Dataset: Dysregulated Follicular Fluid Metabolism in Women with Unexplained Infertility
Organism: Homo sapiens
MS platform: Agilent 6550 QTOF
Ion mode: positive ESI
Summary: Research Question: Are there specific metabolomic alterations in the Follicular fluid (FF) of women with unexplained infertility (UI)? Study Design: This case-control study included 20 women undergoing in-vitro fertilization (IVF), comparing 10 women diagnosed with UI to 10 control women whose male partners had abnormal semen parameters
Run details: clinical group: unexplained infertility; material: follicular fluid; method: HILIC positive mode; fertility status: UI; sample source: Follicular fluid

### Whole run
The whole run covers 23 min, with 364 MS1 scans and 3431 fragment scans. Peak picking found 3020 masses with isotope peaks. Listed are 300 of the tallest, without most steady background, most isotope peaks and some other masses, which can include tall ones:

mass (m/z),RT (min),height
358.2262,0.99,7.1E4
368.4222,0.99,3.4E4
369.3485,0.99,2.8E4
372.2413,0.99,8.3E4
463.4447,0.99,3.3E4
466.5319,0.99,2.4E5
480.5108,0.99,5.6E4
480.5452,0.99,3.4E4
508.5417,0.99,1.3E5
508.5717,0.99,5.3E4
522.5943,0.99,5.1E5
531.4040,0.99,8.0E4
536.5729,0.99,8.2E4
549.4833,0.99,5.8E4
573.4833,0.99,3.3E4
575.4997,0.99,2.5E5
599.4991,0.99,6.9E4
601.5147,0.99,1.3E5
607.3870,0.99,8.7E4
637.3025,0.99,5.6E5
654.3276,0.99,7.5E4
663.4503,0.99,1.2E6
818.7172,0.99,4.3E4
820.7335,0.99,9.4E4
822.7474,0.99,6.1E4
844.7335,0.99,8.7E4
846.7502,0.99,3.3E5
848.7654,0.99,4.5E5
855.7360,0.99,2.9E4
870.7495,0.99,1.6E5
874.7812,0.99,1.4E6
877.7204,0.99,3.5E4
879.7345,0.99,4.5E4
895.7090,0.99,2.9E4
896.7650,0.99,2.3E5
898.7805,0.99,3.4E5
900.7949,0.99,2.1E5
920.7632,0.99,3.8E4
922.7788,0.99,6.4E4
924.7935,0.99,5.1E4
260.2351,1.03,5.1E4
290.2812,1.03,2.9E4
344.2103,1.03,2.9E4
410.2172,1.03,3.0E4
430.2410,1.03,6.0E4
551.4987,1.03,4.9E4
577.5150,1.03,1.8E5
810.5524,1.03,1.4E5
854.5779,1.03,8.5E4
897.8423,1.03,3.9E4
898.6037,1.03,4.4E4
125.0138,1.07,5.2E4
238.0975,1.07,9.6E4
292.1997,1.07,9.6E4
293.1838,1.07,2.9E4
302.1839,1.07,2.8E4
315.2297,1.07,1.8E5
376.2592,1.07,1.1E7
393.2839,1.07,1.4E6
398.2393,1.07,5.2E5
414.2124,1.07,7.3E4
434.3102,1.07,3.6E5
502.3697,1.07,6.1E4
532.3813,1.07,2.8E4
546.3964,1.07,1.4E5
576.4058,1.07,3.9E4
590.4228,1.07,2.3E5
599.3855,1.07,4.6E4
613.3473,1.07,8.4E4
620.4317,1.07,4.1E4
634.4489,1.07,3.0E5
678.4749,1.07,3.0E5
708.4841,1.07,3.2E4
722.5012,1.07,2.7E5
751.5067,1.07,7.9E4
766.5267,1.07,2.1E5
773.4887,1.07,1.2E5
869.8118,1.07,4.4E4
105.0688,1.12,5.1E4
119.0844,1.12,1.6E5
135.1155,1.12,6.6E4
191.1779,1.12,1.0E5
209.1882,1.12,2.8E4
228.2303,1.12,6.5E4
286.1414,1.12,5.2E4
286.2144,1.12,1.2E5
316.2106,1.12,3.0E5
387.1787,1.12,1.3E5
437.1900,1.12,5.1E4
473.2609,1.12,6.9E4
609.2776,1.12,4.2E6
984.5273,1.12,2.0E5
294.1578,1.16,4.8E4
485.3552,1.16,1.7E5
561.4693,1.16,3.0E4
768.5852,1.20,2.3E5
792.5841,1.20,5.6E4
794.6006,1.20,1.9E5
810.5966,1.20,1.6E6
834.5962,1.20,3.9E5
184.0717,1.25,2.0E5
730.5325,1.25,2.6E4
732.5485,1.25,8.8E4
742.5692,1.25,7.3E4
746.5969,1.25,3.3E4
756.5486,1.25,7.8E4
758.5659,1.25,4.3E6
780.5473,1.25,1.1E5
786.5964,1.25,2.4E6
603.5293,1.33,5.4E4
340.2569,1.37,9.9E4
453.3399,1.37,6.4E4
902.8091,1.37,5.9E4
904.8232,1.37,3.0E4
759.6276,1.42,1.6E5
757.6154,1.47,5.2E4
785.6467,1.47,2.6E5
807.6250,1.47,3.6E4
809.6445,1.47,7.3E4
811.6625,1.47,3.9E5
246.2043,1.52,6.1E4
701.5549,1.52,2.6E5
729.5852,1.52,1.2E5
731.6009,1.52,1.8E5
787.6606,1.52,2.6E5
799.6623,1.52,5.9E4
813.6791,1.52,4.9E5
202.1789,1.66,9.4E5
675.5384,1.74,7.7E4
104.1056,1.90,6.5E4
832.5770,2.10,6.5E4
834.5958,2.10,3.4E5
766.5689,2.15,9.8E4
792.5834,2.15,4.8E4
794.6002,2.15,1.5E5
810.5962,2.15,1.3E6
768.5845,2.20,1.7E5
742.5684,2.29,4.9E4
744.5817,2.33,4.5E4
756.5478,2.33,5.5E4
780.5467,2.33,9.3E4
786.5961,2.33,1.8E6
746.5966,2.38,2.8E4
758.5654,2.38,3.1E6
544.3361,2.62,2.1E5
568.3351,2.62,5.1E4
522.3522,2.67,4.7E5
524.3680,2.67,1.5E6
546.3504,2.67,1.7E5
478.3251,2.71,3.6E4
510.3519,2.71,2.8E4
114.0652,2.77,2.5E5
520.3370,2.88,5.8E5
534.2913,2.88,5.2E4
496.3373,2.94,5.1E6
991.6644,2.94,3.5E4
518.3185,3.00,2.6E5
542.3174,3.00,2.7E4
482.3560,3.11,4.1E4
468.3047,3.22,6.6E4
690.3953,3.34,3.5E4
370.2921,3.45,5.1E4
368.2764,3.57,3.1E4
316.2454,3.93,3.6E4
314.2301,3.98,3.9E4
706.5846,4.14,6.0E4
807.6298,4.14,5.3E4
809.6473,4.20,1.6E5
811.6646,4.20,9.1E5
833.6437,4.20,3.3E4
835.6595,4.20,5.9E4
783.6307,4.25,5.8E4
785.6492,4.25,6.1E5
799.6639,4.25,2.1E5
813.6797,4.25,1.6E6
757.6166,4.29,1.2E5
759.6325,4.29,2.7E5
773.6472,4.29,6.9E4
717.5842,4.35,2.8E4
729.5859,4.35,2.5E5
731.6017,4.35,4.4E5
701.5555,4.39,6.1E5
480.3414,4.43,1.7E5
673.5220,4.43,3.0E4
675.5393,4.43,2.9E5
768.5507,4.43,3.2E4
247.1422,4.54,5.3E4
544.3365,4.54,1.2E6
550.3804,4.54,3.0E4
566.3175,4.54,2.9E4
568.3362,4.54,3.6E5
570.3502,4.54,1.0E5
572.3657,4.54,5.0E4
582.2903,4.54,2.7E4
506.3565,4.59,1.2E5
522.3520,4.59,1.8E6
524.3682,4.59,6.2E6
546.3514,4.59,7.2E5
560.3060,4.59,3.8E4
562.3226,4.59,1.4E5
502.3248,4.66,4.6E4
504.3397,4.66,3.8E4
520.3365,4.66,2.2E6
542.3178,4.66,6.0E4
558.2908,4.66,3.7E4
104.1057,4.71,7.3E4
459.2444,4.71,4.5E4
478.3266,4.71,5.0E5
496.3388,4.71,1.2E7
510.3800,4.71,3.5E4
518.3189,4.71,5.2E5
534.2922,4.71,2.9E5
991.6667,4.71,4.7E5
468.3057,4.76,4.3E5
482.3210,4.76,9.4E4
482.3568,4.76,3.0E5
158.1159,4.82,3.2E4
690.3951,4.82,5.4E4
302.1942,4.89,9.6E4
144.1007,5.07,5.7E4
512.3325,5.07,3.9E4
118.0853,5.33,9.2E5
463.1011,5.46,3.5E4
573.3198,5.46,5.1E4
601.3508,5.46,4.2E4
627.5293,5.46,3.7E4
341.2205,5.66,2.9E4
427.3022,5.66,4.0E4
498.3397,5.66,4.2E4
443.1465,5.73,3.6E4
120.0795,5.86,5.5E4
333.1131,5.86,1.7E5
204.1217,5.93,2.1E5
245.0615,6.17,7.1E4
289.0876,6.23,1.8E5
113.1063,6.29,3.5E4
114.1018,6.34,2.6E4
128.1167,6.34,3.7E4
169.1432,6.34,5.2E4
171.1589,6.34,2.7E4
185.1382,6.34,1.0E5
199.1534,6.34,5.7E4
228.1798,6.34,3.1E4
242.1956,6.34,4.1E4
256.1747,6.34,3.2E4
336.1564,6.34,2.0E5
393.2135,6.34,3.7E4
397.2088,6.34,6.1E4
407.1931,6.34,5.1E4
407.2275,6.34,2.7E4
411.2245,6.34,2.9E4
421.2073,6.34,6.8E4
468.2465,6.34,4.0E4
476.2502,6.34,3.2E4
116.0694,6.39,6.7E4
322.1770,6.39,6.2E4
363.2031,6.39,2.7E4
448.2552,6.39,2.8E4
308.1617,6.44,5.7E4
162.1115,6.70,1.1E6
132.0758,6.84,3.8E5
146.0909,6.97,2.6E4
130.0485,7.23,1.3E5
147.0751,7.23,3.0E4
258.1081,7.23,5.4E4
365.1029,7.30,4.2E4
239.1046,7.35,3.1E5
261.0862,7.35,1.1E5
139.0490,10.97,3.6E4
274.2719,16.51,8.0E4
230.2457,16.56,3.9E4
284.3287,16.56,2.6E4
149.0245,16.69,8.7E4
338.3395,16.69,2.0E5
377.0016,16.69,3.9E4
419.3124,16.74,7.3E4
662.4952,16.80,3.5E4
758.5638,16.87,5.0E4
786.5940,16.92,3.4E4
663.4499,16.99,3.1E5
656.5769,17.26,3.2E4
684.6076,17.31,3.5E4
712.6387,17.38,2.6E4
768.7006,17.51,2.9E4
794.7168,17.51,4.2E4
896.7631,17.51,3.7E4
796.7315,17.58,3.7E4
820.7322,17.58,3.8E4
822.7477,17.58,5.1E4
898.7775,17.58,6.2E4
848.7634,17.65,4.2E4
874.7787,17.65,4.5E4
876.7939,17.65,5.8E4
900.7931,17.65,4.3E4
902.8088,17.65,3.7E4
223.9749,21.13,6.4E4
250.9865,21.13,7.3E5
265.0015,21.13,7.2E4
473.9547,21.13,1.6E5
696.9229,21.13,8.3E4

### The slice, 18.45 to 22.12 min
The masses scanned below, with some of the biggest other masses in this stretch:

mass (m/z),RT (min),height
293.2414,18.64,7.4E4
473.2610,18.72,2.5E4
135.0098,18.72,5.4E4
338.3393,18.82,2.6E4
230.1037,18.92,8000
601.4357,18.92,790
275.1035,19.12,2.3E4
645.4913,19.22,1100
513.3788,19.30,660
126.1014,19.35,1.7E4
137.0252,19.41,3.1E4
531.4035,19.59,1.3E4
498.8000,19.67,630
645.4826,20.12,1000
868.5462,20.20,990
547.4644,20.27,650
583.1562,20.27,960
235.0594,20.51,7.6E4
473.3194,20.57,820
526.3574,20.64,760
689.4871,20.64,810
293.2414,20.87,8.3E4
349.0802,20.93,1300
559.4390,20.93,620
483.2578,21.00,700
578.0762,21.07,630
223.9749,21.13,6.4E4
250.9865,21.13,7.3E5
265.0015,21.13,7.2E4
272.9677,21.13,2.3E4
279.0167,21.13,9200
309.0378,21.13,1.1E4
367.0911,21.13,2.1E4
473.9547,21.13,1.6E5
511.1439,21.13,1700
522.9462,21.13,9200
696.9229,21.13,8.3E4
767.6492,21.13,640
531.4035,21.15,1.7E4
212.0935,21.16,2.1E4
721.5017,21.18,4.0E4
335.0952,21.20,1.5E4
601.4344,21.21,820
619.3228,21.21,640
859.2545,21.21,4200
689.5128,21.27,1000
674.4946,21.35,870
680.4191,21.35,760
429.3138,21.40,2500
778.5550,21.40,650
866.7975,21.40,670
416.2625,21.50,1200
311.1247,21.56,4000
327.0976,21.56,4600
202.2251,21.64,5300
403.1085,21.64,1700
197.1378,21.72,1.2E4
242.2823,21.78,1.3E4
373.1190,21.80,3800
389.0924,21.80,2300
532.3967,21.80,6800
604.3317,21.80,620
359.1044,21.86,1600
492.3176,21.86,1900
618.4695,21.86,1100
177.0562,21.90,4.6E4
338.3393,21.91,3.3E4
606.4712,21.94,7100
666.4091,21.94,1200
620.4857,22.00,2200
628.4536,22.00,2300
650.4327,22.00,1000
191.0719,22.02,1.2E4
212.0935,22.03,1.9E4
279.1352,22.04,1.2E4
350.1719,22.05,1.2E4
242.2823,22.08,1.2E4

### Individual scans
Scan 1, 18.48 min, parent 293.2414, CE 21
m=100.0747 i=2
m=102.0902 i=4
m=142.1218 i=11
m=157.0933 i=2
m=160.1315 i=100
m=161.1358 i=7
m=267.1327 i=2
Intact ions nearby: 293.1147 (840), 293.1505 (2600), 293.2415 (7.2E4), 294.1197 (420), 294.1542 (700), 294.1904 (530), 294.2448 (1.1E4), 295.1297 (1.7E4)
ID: [M+H]+ of C14H32N2O4: Edetol, CC(O)CN(CCN(CC(C)O)CC(C)O)CC(C)O, or an isomer much like it. (p = 0.96).
Candidates for C14H32N2O4 [M+H]+, with the chance of each:
  Edetol, CC(O)CN(CCN(CC(C)O)CC(C)O)CC(C)O, p=0.47
  none of these, p=0.53
Assigned peaks:
  102.0902 = C5H12NO+
  142.1218 = C8H16NO+
  160.1315 = C8H18NO2+

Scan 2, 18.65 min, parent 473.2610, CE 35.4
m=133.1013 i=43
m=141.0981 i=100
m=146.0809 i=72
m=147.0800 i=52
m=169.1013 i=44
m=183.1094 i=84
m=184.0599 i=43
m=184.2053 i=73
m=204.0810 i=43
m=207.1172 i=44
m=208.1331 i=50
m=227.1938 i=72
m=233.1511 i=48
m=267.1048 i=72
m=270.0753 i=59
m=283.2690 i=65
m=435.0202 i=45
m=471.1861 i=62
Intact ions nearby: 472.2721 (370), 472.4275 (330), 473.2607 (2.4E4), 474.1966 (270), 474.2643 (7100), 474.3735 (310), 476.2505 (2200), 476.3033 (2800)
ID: Unassigned.

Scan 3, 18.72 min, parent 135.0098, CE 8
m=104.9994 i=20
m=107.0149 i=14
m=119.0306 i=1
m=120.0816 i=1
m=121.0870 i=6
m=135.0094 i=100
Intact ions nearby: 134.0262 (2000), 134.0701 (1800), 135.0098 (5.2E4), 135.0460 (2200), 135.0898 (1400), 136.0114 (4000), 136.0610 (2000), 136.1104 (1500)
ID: Formula candidates: C4H7O3S+ 0.53. Under C4H7O3S+: assigned product ions: 107.0149 C3H7O2S+, 104.9994 C3H5O2S+. Neutral losses: CO to 107.0149, CH2O to 104.9994.

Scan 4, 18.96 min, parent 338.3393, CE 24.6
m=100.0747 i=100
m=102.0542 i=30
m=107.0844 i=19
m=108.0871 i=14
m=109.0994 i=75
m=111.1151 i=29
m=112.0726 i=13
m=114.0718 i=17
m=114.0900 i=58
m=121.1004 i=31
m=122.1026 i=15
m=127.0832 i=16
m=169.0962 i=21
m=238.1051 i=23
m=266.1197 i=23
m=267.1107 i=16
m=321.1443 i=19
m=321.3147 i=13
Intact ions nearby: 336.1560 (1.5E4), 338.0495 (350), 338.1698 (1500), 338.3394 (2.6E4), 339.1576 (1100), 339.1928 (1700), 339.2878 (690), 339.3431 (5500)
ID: Ion formula C22H44NO+; adduct and structure open. (p = 0.96).
Assigned peaks:
  100.0747 = C5H10NO+
  107.0844 = C8H11+
  109.0994 = C8H13+
  111.1151 = C8H15+
  114.0900 = C6H12NO+
  121.1004 = C9H13+

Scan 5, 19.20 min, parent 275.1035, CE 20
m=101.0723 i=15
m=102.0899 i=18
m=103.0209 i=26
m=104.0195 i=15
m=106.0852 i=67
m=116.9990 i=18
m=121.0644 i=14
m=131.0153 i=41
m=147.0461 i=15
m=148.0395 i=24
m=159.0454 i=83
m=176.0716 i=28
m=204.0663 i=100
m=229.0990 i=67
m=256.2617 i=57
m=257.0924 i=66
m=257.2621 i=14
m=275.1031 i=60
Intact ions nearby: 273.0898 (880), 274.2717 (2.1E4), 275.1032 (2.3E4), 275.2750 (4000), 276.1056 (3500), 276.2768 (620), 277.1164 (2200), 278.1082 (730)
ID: Neutral losses: H2O to 257.0924. Small ions: 106.0852 C4H12NO2+, 102.0899 C5H12NO+.

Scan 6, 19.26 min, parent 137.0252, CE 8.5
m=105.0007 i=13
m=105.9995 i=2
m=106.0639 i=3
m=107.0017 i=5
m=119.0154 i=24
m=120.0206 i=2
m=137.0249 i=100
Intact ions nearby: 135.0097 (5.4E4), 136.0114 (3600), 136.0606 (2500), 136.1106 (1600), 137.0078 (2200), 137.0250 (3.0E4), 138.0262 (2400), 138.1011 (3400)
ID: Tentative composition C4H9O3S+. This scan alone may not settle the call. (p = 0.68).
Assigned peaks:
  119.0154 = C4H7O2S+ (H2O lost)
  137.0249 = C4H9O3S+ precursor

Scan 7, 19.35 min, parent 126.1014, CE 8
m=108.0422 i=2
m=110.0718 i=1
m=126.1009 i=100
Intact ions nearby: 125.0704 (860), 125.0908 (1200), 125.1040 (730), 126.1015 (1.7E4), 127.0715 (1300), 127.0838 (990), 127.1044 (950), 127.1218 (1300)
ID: Ion formula C6H12N3+; adduct and structure open. This scan alone may not settle the call.

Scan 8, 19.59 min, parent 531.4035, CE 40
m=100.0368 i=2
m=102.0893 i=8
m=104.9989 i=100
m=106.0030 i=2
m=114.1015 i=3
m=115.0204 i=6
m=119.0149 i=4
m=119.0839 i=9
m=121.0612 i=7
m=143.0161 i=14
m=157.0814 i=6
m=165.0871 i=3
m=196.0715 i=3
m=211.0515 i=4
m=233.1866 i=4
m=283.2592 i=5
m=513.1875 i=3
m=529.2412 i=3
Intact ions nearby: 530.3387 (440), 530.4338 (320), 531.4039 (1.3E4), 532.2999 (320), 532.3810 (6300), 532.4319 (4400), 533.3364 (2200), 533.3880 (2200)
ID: Tentative composition C30H59O5S+. This spectrum alone may not be enough to confirm it. (p = 0.82).
Candidates for C30H58O5S [M+H]+, with the chance of each:
  Didodecyl 3,3'-sulphinylbispropionate, CCCCCCCCCCCCOC(=O)CC[S+]([O-])CCC(=O)OCCCCCCCCCCCC, p=0.16
  CCCCCCCCCCCCOC(=O)CCSCC(O)C(=O)OCCCCCCCCCCCC, p=0.05
  CCCCCCCCCCCCOC(=O)CCSCCC(=O)OCCCCCCCCCCCCO (in silico), p=0.03
  none of these, p=0.76
Assigned peaks:
  104.9989 = C3H5O2S+
  115.0204 = C5H7OS+
  119.0839 = C9H11+

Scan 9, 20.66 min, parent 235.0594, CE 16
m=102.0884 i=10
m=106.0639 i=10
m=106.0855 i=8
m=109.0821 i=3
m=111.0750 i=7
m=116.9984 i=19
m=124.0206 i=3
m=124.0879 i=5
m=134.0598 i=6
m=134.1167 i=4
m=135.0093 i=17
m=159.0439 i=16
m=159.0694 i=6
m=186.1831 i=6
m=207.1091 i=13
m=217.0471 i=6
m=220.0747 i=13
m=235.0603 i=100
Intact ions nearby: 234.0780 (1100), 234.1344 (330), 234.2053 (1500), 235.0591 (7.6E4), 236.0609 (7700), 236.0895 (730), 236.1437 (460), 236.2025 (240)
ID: Small ions: 106.0855 C4H12NO2+.

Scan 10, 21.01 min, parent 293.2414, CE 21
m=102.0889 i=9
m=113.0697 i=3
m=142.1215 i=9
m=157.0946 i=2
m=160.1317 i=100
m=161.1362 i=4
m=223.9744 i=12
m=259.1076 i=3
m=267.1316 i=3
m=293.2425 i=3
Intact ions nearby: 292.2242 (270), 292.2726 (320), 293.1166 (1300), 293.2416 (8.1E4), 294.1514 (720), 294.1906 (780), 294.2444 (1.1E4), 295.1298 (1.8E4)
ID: [M+H]+ of C14H32N2O4; best candidate, uncertain: Edetol, CC(O)CN(CCN(CC(C)O)CC(C)O)CC(C)O. This spectrum alone may not be enough to confirm it. (p = 0.61).
Candidates for C14H32N2O4 [M+H]+, with the chance of each:
  Edetol, CC(O)CN(CCN(CC(C)O)CC(C)O)CC(C)O, p=0.61
  none of these, p=0.39
Assigned peaks:
  142.1215 = C8H16NO+
  160.1317 = C8H18NO2+
  293.2425 = C14H33N2O4+ precursor

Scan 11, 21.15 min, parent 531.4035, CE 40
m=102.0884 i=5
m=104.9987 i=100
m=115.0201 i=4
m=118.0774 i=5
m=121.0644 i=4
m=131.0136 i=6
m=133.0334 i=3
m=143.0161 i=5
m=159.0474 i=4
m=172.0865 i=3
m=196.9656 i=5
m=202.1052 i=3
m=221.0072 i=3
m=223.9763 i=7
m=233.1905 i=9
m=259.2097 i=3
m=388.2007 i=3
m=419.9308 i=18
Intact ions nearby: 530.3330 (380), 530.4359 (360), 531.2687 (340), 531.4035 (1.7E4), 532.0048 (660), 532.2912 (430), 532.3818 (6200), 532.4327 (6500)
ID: Tentative composition C30H59O5S+. This spectrum alone may not be enough to confirm it. (p = 0.80).
Candidates for C30H58O5S [M+H]+, with the chance of each:
  Didodecyl 3,3'-sulphinylbispropionate, CCCCCCCCCCCCOC(=O)CC[S+]([O-])CCC(=O)OCCCCCCCCCCCC, p=0.10
  CCCCCCCCCCCCOC(=O)CCSCC(O)C(=O)OCCCCCCCCCCCC, p=0.08
  CCCCCCCCCCCCOC(=O)CCSCCC(=O)OCCCCCCCCCCCCO (in silico), p=0.04
  CCCCCCCCCCCCOC(=O)CCSCCC(OCCCCCCCCCCCC)=[O+][O-], p=0.03
  CCCCCCCCCCCCOC(=O)CCSCCC(=O)OCCCCCCC(O)CCCCC, p=0.03
  none of these, p=0.72
Assigned peaks:
  104.9987 = C3H5O2S+
  233.1905 = C13H29OS+

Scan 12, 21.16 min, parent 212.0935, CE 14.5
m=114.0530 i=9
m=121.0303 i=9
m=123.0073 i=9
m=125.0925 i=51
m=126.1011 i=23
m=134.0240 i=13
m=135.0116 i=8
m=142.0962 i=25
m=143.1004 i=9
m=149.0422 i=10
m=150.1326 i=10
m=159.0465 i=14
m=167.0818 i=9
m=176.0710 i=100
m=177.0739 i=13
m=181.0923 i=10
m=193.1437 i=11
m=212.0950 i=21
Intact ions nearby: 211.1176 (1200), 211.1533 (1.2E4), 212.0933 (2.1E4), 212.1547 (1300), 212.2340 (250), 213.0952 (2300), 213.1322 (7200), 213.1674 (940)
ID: Small ions: 126.1011 C6H12N3+.

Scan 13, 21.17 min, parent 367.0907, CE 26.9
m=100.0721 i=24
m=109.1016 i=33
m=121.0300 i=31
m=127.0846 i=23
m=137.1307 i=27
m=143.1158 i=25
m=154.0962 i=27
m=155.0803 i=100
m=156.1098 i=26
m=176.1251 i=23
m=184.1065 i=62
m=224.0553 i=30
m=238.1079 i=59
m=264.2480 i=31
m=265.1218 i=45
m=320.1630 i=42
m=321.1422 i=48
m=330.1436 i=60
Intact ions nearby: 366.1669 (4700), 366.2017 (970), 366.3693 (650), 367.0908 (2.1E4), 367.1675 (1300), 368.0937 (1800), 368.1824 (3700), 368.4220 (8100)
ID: Small ions: 155.0803 C7H11N2O2+, 154.0962 C7H12N3O+.

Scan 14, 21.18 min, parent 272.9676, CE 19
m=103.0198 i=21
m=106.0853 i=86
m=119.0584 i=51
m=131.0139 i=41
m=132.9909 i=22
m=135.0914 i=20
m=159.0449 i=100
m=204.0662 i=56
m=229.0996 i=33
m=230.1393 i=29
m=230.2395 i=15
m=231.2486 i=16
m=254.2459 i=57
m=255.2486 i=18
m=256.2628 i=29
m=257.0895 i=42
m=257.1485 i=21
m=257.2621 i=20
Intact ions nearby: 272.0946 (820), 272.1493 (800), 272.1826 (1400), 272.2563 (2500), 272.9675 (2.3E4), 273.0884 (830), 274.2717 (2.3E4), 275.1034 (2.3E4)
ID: No annotation.

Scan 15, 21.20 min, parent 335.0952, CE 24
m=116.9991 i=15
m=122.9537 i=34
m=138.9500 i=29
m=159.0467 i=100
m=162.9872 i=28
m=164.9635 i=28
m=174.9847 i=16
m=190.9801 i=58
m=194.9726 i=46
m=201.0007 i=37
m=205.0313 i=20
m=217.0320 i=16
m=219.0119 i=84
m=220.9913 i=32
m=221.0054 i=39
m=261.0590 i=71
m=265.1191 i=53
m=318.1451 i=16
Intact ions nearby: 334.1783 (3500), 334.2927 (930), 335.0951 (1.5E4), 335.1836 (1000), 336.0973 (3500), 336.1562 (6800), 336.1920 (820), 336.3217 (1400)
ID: No confident match or formula.

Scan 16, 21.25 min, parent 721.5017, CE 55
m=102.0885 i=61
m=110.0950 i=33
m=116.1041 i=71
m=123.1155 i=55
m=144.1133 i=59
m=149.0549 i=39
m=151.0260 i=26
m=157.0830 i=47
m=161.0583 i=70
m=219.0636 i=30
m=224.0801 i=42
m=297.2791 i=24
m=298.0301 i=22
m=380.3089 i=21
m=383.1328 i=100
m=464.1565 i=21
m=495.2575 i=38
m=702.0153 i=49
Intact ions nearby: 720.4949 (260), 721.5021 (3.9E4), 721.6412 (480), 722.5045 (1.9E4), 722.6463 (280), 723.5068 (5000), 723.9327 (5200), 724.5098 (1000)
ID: Small ions: 123.1155 C9H15+, 110.0950 C7H12N+.

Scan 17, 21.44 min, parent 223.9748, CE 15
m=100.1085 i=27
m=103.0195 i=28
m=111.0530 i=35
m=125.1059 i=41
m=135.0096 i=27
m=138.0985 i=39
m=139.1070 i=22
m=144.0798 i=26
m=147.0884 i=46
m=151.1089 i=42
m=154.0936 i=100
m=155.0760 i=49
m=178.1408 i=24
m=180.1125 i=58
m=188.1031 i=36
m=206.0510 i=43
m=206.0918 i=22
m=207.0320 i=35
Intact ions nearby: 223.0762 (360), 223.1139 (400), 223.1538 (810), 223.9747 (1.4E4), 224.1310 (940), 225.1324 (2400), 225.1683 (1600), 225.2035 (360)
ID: No confident match or formula.

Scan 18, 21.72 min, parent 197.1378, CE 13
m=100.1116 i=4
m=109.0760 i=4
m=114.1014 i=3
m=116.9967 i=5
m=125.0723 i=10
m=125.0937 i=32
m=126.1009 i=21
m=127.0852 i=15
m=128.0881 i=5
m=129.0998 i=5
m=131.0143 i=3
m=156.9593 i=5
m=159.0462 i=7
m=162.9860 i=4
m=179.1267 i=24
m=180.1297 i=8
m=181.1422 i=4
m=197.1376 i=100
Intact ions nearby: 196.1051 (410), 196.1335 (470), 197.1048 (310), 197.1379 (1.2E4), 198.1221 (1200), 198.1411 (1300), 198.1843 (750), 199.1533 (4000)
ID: Neutral losses: H2O to 179.1267. Small ions: 127.0852 C6H11N2O+, 114.1014 C5H12N3+, 100.1116 C6H14N+.

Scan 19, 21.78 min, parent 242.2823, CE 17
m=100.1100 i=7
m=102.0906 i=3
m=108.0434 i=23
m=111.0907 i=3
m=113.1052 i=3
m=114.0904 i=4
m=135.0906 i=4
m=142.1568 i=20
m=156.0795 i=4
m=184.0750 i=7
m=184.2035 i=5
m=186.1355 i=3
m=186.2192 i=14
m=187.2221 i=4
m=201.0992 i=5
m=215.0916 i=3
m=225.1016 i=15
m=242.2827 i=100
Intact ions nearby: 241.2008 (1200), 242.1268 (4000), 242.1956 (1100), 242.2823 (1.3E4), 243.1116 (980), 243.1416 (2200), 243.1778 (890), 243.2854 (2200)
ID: Tentative composition C16H36N+.

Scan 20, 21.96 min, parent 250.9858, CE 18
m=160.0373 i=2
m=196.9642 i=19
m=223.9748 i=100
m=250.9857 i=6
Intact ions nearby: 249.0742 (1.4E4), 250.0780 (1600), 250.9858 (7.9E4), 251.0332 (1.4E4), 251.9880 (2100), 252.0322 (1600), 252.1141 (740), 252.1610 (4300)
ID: Likely inorganic or metal-containing ion. (p = 0.80)

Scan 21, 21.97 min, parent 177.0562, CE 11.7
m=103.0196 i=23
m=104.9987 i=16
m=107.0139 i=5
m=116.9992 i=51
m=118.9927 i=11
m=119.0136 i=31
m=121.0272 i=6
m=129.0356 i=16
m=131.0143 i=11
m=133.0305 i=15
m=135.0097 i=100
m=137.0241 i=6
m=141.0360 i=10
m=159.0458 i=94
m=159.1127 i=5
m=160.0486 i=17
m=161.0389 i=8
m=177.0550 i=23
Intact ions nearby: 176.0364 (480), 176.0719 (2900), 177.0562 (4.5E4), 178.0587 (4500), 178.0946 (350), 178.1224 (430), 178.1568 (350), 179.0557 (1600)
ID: Likely aluminium adduct ion: AlC5H12NO4+. (p = 0.73)

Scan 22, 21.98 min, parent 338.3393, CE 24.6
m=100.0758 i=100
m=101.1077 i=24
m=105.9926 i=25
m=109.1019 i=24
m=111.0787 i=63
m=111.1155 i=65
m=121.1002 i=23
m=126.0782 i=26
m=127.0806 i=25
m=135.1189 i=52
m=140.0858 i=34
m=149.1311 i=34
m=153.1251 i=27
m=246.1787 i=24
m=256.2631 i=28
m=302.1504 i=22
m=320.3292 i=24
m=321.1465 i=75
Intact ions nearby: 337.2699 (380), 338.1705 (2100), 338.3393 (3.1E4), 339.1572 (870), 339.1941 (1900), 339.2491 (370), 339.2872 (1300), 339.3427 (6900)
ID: Ion formula C22H44NO+; adduct and structure open. Some main peaks are unassigned, so the spectrum may be mixed.

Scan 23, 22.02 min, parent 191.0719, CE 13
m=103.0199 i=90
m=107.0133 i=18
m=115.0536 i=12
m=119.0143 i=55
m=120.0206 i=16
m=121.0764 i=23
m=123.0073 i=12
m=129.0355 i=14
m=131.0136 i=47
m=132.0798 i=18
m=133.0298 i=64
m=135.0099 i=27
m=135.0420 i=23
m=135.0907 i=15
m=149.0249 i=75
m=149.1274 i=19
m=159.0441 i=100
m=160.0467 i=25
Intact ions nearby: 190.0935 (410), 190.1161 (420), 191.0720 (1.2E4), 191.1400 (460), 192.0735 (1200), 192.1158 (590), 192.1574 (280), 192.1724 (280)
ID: Neutral losses: C3H6 to 149.0249, C4H8 to 135.0099.

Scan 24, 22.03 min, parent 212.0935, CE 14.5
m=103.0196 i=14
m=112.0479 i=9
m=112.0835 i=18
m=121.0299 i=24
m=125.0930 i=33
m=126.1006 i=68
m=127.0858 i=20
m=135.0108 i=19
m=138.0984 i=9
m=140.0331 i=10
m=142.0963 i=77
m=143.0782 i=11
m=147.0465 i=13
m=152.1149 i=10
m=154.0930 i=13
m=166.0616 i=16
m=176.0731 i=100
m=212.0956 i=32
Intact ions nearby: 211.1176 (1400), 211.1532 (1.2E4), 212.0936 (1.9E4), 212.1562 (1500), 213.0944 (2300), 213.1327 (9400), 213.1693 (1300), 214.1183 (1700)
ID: Neutral losses: 2 H2O to 176.0731, C3H9NO2 to 121.0299.

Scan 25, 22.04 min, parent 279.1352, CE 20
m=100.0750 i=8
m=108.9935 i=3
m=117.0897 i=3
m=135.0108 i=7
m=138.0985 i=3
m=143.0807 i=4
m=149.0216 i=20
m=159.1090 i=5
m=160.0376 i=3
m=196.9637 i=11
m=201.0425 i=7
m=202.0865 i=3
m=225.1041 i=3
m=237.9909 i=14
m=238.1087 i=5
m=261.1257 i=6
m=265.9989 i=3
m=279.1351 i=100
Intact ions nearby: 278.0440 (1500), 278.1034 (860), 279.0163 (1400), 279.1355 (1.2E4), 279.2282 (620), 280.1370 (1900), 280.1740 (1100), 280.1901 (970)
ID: Neutral losses: 3 H2O to 225.1041. Small ions: 117.0897 C6H13O2+, 100.0750 C5H10NO+.

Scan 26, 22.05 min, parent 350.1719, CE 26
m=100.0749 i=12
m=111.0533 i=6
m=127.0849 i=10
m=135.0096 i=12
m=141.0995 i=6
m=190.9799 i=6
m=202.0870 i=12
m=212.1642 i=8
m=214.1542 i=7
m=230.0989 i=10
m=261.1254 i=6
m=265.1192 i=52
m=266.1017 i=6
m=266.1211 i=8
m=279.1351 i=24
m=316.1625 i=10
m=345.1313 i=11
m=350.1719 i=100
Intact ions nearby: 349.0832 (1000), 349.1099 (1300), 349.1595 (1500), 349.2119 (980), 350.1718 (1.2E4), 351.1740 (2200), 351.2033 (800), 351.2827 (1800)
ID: Formula candidates: C22H24NO3+ 0.17. Small ions: 100.0749 C5H10NO+.

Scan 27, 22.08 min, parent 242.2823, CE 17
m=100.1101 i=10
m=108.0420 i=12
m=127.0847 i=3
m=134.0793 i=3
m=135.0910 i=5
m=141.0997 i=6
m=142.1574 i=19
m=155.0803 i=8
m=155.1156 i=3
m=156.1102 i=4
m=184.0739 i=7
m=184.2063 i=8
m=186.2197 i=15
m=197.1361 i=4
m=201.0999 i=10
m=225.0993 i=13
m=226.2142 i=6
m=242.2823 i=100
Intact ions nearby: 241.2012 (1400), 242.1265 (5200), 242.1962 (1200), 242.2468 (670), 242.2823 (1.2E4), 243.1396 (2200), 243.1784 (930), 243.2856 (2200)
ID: Neutral losses: C4H8 to 186.2197. Small ions: 142.1574 C9H20N+.

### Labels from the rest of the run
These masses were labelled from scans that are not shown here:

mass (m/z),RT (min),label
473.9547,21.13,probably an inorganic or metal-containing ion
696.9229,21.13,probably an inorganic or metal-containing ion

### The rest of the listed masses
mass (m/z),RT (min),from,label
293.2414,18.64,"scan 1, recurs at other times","Edetol or an isomer, C14H32N2O4 [M+H]+, usually a lab contaminant (perhaps background, or a peak's tail)"
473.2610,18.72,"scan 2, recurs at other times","unlabelled (perhaps background, or a peak's tail)"
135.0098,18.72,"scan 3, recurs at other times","unlabelled (perhaps background, or a peak's tail)"
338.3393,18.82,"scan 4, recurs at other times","C22H44NO+ (perhaps background, or a peak's tail)"
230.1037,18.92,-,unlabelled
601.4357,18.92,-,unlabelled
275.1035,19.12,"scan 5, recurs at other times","unlabelled (perhaps background, or a peak's tail)"
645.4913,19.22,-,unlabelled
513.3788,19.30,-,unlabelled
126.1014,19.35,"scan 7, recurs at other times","probably C6H12N3+ (perhaps background, or a peak's tail)"
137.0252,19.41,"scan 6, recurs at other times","tentatively C4H9O3S+ (perhaps background, or a peak's tail)"
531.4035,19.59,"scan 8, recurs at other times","tentatively C30H59O5S+ (perhaps background, or a peak's tail)"
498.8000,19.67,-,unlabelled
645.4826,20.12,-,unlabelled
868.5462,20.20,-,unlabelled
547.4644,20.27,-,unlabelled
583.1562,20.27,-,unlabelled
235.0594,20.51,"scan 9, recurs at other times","unlabelled (perhaps background, or a peak's tail)"
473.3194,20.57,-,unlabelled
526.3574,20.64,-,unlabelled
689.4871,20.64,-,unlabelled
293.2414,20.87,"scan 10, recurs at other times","tentatively Edetol, C14H32N2O4 [M+H]+, usually a lab contaminant (perhaps background, or a peak's tail)"
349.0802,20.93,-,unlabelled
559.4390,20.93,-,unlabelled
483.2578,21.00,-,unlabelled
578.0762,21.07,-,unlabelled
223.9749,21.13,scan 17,unlabelled
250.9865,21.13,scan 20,probably an inorganic or metal-containing ion
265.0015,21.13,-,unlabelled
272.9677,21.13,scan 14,unlabelled
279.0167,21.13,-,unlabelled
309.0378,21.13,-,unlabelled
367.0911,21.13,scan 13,unlabelled
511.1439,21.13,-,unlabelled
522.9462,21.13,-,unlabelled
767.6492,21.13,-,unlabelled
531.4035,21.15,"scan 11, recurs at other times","tentatively C30H59O5S+ (perhaps background, or a peak's tail)"
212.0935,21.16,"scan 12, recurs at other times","unlabelled (perhaps background, or a peak's tail)"
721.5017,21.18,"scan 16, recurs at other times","unlabelled (perhaps background, or a peak's tail)"
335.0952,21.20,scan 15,unlabelled
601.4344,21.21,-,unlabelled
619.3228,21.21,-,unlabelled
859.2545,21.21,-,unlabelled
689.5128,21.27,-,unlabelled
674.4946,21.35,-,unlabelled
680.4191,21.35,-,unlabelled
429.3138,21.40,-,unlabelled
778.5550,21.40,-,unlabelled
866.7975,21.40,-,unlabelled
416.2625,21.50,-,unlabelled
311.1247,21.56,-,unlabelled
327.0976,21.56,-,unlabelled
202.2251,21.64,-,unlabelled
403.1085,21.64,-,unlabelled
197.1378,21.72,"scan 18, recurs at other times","unlabelled (perhaps background, or a peak's tail)"
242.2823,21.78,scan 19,tentatively C16H36N+
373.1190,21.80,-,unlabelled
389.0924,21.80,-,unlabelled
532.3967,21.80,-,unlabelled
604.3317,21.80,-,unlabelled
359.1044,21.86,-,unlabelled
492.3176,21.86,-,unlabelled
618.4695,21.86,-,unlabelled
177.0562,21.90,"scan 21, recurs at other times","probably an aluminium adduct ion (perhaps background, or a peak's tail)"
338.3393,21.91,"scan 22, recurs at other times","probably C22H44NO+ (the spectrum may be mixed) (perhaps background, or a peak's tail)"
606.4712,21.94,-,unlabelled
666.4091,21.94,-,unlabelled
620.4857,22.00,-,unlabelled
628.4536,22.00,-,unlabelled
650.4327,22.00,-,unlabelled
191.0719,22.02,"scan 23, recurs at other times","unlabelled (perhaps background, or a peak's tail)"
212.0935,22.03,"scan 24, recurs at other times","unlabelled (perhaps background, or a peak's tail)"
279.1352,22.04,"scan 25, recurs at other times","unlabelled (perhaps background, or a peak's tail)"
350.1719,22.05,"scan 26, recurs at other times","unlabelled (perhaps background, or a peak's tail)"
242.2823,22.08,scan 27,unlabelled